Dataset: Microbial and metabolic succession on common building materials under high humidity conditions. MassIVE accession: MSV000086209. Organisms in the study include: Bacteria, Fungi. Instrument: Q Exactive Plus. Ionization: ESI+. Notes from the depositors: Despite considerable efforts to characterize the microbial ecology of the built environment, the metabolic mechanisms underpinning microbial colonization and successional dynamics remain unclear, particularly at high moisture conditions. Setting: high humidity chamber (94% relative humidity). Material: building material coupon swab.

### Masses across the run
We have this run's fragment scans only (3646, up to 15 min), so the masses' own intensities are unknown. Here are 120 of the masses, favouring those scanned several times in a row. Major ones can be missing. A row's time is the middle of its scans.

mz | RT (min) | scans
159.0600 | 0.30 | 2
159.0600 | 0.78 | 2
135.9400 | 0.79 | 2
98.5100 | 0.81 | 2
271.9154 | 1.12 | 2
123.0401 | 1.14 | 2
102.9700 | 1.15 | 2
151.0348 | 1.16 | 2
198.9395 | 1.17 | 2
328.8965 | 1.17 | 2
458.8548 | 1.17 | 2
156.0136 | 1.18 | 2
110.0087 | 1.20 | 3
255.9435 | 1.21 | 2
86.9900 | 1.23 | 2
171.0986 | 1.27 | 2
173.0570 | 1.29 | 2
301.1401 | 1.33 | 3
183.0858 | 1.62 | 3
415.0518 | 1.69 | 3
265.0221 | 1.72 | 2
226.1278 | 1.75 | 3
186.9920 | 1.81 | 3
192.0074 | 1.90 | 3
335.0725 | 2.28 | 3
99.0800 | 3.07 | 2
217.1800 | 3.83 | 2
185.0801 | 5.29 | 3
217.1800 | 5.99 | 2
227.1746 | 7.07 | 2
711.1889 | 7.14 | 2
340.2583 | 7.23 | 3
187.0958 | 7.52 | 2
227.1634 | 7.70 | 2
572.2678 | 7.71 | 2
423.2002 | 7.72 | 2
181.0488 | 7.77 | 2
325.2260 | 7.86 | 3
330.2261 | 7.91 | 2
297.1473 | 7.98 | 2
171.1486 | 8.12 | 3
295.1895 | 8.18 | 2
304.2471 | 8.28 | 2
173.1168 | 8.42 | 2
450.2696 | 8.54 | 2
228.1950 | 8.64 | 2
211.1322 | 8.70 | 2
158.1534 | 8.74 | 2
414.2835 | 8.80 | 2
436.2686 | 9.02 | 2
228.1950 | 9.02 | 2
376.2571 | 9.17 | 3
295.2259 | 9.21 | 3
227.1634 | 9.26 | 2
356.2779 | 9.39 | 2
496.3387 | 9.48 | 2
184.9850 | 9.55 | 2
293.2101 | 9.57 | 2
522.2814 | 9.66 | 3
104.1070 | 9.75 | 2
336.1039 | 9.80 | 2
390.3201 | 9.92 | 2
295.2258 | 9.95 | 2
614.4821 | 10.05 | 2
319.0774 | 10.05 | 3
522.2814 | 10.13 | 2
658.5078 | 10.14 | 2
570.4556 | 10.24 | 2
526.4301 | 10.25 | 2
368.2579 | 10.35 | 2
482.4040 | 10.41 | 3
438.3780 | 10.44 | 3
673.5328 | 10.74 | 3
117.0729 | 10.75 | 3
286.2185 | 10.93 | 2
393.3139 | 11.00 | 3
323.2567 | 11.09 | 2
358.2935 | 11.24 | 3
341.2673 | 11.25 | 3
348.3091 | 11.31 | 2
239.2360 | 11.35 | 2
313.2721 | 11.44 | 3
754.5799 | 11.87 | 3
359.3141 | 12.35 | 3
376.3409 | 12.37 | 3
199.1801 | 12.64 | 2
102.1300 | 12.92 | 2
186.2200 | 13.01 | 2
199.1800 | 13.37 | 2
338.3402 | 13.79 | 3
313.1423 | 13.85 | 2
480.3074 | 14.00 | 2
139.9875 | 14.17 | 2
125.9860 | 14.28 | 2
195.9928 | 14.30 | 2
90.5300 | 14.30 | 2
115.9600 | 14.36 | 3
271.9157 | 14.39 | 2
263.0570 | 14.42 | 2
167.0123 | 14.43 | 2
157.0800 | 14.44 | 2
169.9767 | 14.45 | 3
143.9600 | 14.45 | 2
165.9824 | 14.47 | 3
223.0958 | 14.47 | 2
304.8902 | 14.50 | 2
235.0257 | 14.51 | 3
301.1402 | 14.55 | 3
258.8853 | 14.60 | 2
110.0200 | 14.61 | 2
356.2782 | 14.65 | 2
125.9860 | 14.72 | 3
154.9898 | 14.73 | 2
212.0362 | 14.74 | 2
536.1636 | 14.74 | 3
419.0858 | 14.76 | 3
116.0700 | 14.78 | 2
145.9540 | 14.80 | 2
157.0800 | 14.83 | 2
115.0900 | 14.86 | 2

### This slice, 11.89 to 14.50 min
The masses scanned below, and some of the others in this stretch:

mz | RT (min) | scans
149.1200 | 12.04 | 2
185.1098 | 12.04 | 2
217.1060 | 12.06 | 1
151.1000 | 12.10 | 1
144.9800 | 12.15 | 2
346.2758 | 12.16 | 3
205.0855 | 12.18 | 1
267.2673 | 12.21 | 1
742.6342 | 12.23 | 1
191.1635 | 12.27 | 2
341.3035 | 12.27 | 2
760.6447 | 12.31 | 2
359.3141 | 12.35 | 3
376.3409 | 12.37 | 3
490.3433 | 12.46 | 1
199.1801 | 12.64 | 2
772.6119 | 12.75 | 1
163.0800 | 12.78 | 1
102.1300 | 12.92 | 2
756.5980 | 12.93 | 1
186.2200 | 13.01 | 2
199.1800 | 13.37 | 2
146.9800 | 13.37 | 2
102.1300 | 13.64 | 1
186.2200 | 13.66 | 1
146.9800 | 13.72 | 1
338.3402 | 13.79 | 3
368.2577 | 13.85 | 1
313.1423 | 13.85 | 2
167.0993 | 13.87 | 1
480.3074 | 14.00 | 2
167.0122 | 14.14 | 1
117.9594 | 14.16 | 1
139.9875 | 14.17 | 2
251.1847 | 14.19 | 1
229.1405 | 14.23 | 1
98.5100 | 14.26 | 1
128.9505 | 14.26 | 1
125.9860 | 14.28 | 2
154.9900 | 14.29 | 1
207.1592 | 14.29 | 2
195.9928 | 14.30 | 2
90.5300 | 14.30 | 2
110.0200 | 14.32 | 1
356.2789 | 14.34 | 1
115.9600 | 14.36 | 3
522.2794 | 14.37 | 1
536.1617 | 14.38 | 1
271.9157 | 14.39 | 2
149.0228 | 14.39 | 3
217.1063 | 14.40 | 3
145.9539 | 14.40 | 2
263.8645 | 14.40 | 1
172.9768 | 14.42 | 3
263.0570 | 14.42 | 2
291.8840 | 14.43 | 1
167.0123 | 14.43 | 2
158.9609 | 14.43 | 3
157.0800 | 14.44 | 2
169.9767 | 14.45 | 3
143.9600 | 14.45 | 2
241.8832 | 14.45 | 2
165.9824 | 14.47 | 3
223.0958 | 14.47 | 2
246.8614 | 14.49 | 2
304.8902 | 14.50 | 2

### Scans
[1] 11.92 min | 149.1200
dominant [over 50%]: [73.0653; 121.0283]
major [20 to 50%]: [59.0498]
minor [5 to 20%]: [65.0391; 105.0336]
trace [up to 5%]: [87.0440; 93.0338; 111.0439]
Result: No confident formula. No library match.

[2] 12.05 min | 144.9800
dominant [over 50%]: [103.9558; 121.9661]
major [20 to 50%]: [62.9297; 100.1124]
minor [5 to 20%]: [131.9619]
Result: Reads as inorganic or metal-containing ion. (p = 0.80)

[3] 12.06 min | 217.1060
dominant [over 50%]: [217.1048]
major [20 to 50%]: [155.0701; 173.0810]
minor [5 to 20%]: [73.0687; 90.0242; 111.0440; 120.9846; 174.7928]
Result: Fragments with one fitting formula: 111.0440 C6H7O2+. Candidate ion formulas, none certain: C10H17O5+, score 0.41. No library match.

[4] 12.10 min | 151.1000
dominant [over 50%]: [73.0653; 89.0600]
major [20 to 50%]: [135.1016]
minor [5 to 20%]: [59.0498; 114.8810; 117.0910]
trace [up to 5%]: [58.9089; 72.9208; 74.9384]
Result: No confident formula. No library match.

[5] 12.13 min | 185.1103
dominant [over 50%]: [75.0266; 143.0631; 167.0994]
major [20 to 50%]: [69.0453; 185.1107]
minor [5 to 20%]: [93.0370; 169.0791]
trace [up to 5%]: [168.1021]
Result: Mass differences fit H2O to 167.0994, C3H6 to 143.0631. Fragments with one fitting formula: 69.0453 C3H5N2+. No confident formula. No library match.

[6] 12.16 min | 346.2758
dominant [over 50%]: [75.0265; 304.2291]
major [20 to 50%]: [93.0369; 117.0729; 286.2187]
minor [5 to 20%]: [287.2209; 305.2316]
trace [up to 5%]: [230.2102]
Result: Mass differences fit C3H6 to 304.2291. Candidate ion formulas, none certain: C19H40NO2S+, score 0.18. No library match.

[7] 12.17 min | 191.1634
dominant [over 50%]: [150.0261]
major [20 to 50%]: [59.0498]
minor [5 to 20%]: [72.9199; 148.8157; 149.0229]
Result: Tentative composition C10H23O3+. This spectrum alone may not be enough to confirm it. Much of the strong signal is not assigned to this ion.

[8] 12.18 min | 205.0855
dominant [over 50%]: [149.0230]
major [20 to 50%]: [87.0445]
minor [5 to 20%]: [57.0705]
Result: Tentatively Monobutyl phthalate, CCCCOC(=O)c1ccccc1C(=O)O (C12H14O4, [M+H-H2O]+). (p = 0.66).
Ranked candidates for C12H14O4 [M+H-H2O]+:
Monobutyl phthalate, CCCCOC(=O)c1ccccc1C(=O)O (0.66)
something else (0.34)
Annotated peaks:
57.0705 C4H9+
87.0445 C4H7O2+
149.0230 C8H5O3+

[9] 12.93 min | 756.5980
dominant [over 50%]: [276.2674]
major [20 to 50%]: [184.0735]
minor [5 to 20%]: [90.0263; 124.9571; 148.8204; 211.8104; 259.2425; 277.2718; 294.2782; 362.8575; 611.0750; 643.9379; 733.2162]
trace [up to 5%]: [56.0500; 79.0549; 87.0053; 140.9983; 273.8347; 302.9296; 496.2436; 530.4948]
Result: Likely the lipid HexCer 37:2;O3 (C43H81NO9, [M+H]+). (p = 0.77).
Annotated peaks:
56.0500 C3H6N+
79.0549 C6H7+
259.2425 C19H31+
276.2674 C19H34N+
294.2782 C19H36NO+
530.4948 C35H64NO2+

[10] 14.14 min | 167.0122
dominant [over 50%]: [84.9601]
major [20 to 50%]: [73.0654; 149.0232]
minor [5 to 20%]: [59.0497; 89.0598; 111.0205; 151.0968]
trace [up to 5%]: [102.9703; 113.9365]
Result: Reads as inorganic or metal-containing ion. This scan alone may not settle the call. (p = 0.78)

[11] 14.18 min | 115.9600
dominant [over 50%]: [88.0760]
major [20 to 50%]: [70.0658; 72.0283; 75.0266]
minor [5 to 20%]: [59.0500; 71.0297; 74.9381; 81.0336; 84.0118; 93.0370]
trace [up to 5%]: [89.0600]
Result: No confident formula. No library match.

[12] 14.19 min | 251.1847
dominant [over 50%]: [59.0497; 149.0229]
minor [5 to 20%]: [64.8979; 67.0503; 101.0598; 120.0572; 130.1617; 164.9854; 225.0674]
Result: Fragments with one fitting formula: 59.0497 C3H7O+. No confident formula. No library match.

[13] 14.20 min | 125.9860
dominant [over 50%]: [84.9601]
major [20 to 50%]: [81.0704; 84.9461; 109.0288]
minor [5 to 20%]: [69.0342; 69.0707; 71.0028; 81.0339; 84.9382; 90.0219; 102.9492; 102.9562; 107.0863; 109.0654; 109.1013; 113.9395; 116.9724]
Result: Likely calcium adduct ion: CaC3H4NO2+. This scan alone may not settle the call. (p = 0.77)

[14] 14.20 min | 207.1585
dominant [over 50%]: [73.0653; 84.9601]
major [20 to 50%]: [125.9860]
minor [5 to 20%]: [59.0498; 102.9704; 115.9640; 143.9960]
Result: Ion C10H23O4+, likely [M+H]+ of C10H22O4; structure open. Much of the strong signal is not assigned to this ion.

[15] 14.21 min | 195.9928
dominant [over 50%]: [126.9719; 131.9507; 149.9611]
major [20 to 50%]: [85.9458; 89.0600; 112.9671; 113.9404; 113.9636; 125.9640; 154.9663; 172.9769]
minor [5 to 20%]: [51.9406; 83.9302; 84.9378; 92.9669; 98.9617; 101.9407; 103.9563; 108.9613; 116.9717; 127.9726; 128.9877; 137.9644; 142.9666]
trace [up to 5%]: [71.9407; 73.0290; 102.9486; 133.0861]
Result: Reads as inorganic or metal-containing ion. (p = 0.80)

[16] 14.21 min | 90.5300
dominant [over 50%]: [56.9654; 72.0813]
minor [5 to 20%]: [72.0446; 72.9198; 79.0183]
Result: No confident formula. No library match.

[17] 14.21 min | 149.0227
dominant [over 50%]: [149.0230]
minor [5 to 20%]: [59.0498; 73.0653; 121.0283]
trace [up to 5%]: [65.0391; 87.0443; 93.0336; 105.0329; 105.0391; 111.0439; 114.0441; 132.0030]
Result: Ion formula C8H5O3+; adduct and structure open. This scan alone may not settle the call.

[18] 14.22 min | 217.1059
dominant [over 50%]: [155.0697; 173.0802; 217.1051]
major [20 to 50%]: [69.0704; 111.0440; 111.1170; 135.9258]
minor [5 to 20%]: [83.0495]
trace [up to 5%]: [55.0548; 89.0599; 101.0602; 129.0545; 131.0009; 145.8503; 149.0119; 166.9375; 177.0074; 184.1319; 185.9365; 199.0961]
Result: Fragments with one fitting formula: 129.0545 C6H9O3+, 111.1170 C8H15+, 111.0440 C6H7O2+, 101.0602 C5H9O2+, 89.0599 C4H9O2+, 83.0495 C5H7O+, 69.0704 C5H9+, 55.0548 C4H7+. No confident formula. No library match.

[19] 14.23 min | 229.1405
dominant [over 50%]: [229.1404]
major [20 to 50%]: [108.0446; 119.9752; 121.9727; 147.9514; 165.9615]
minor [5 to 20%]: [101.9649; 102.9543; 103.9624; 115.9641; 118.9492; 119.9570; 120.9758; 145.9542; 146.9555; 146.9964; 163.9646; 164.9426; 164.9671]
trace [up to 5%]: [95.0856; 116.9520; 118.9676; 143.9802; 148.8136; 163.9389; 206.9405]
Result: Reads as inorganic or metal-containing ion. (p = 0.80)

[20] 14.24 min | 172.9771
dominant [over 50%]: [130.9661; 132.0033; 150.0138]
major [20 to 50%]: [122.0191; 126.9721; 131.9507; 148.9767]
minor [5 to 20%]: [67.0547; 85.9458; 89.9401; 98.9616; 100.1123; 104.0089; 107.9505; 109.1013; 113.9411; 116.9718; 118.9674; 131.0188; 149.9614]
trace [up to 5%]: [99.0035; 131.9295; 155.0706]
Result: Reads as inorganic or metal-containing ion. (p = 0.80)

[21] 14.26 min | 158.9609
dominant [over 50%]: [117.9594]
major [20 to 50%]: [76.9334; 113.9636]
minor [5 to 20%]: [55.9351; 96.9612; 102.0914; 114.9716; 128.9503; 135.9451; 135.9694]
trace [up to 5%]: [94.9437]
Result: Reads as inorganic or metal-containing ion. (p = 0.80)

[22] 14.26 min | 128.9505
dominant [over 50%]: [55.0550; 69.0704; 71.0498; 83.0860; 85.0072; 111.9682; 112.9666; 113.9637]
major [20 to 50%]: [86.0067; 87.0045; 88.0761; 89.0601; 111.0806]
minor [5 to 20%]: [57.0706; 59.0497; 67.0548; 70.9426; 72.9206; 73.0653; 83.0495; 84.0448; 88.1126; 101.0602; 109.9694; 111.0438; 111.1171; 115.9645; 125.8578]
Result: Tentative composition C2H3Cl2O2+. This spectrum alone may not be enough to confirm it. Much of the strong signal is not assigned to this ion.

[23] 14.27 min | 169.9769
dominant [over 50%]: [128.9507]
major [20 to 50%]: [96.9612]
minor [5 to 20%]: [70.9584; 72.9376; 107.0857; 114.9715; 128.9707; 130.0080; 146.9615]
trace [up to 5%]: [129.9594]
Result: Reads as inorganic or metal-containing ion. (p = 0.80)

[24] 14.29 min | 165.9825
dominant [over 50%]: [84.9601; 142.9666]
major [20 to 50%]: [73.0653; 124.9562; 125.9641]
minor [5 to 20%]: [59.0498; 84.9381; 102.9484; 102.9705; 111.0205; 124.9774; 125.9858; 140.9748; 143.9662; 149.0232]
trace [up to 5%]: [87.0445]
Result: Reads as inorganic or metal-containing ion. (p = 0.80)

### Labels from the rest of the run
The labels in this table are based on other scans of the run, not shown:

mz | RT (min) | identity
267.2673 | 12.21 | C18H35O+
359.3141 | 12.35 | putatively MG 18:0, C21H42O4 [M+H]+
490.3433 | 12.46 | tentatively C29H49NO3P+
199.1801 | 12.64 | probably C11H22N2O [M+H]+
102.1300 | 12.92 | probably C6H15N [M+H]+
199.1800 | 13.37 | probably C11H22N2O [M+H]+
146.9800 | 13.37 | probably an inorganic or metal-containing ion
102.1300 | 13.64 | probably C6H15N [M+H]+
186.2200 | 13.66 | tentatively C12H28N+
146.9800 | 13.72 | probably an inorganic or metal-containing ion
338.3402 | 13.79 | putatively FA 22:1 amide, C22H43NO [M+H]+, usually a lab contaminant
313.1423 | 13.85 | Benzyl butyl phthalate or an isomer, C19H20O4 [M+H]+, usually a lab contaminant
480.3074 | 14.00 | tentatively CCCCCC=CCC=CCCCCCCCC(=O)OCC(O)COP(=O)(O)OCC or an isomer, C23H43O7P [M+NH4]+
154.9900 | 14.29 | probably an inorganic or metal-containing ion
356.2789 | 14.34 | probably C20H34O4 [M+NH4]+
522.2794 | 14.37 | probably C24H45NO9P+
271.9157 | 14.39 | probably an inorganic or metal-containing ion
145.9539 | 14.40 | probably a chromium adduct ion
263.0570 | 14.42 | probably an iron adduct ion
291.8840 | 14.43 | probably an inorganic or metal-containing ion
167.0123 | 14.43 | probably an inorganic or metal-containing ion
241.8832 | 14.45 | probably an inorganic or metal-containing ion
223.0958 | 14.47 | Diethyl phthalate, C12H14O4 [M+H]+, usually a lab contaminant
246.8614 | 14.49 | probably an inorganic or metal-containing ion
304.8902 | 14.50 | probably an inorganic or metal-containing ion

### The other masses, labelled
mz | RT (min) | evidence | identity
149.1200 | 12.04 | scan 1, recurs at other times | no label (perhaps background, or a peak's tail)
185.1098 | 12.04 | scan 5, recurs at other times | no label (perhaps background, or a peak's tail)
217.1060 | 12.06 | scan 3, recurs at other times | no label (perhaps background, or a peak's tail)
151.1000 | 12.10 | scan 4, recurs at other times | no label (perhaps background, or a peak's tail)
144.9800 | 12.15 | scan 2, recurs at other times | probably an inorganic or metal-containing ion (perhaps background, or a peak's tail)
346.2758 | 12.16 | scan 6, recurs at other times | no label (perhaps background, or a peak's tail)
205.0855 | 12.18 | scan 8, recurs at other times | tentatively Monobutyl phthalate, C12H14O4 [M+H-H2O]+, usually a lab contaminant (perhaps background, or a peak's tail)
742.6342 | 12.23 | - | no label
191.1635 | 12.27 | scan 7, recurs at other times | tentatively C10H23O3+ (the spectrum may be mixed) (perhaps background, or a peak's tail)
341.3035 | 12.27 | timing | probably [M+H-H2O]+ of the molecule that gives 359.3141 (putatively MG 18:0)
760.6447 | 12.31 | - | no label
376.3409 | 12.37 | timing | probably [M+NH4]+ of the molecule that gives 359.3141 (putatively MG 18:0)
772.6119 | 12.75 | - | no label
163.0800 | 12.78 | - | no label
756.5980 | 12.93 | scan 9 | likely HexCer 37:2;O3, C43H81NO9 [M+H]+
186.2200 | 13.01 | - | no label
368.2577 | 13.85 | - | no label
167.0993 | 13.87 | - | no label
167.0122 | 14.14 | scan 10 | probably an inorganic or metal-containing ion
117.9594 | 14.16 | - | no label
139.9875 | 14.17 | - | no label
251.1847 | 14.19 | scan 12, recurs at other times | no label (perhaps background, or a peak's tail)
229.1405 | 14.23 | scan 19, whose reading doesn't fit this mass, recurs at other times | no label (perhaps background, or a peak's tail)
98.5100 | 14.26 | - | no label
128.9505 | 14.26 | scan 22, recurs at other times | tentatively C2H3Cl2O2+ (the spectrum may be mixed) (perhaps background, or a peak's tail)
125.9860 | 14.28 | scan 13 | probably a calcium adduct ion
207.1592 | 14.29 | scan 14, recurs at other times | probably C10H22O4 [M+H]+ (the spectrum may be mixed) (perhaps background, or a peak's tail)
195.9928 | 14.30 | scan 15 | probably an inorganic or metal-containing ion
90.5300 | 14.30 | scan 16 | no label
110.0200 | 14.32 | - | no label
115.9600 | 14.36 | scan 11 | no label
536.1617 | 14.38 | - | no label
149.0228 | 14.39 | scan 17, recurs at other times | probably C8H5O3+ (perhaps background, or a peak's tail)
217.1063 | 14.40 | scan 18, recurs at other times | no label (perhaps background, or a peak's tail)
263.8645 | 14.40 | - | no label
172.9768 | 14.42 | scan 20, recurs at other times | probably an inorganic or metal-containing ion (perhaps background, or a peak's tail)
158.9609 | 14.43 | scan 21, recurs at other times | probably an inorganic or metal-containing ion (perhaps background, or a peak's tail)
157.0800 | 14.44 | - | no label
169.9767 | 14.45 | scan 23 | probably an inorganic or metal-containing ion
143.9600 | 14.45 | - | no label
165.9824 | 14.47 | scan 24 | probably an inorganic or metal-containing ion

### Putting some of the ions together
- At 12.35 min, 3 masses probably come from one molecule, putatively MG 18:0 (C21H42O4): 359.3141 [M+H]+, 376.3409 [M+NH4]+ and 341.3035 [M+H-H2O]+.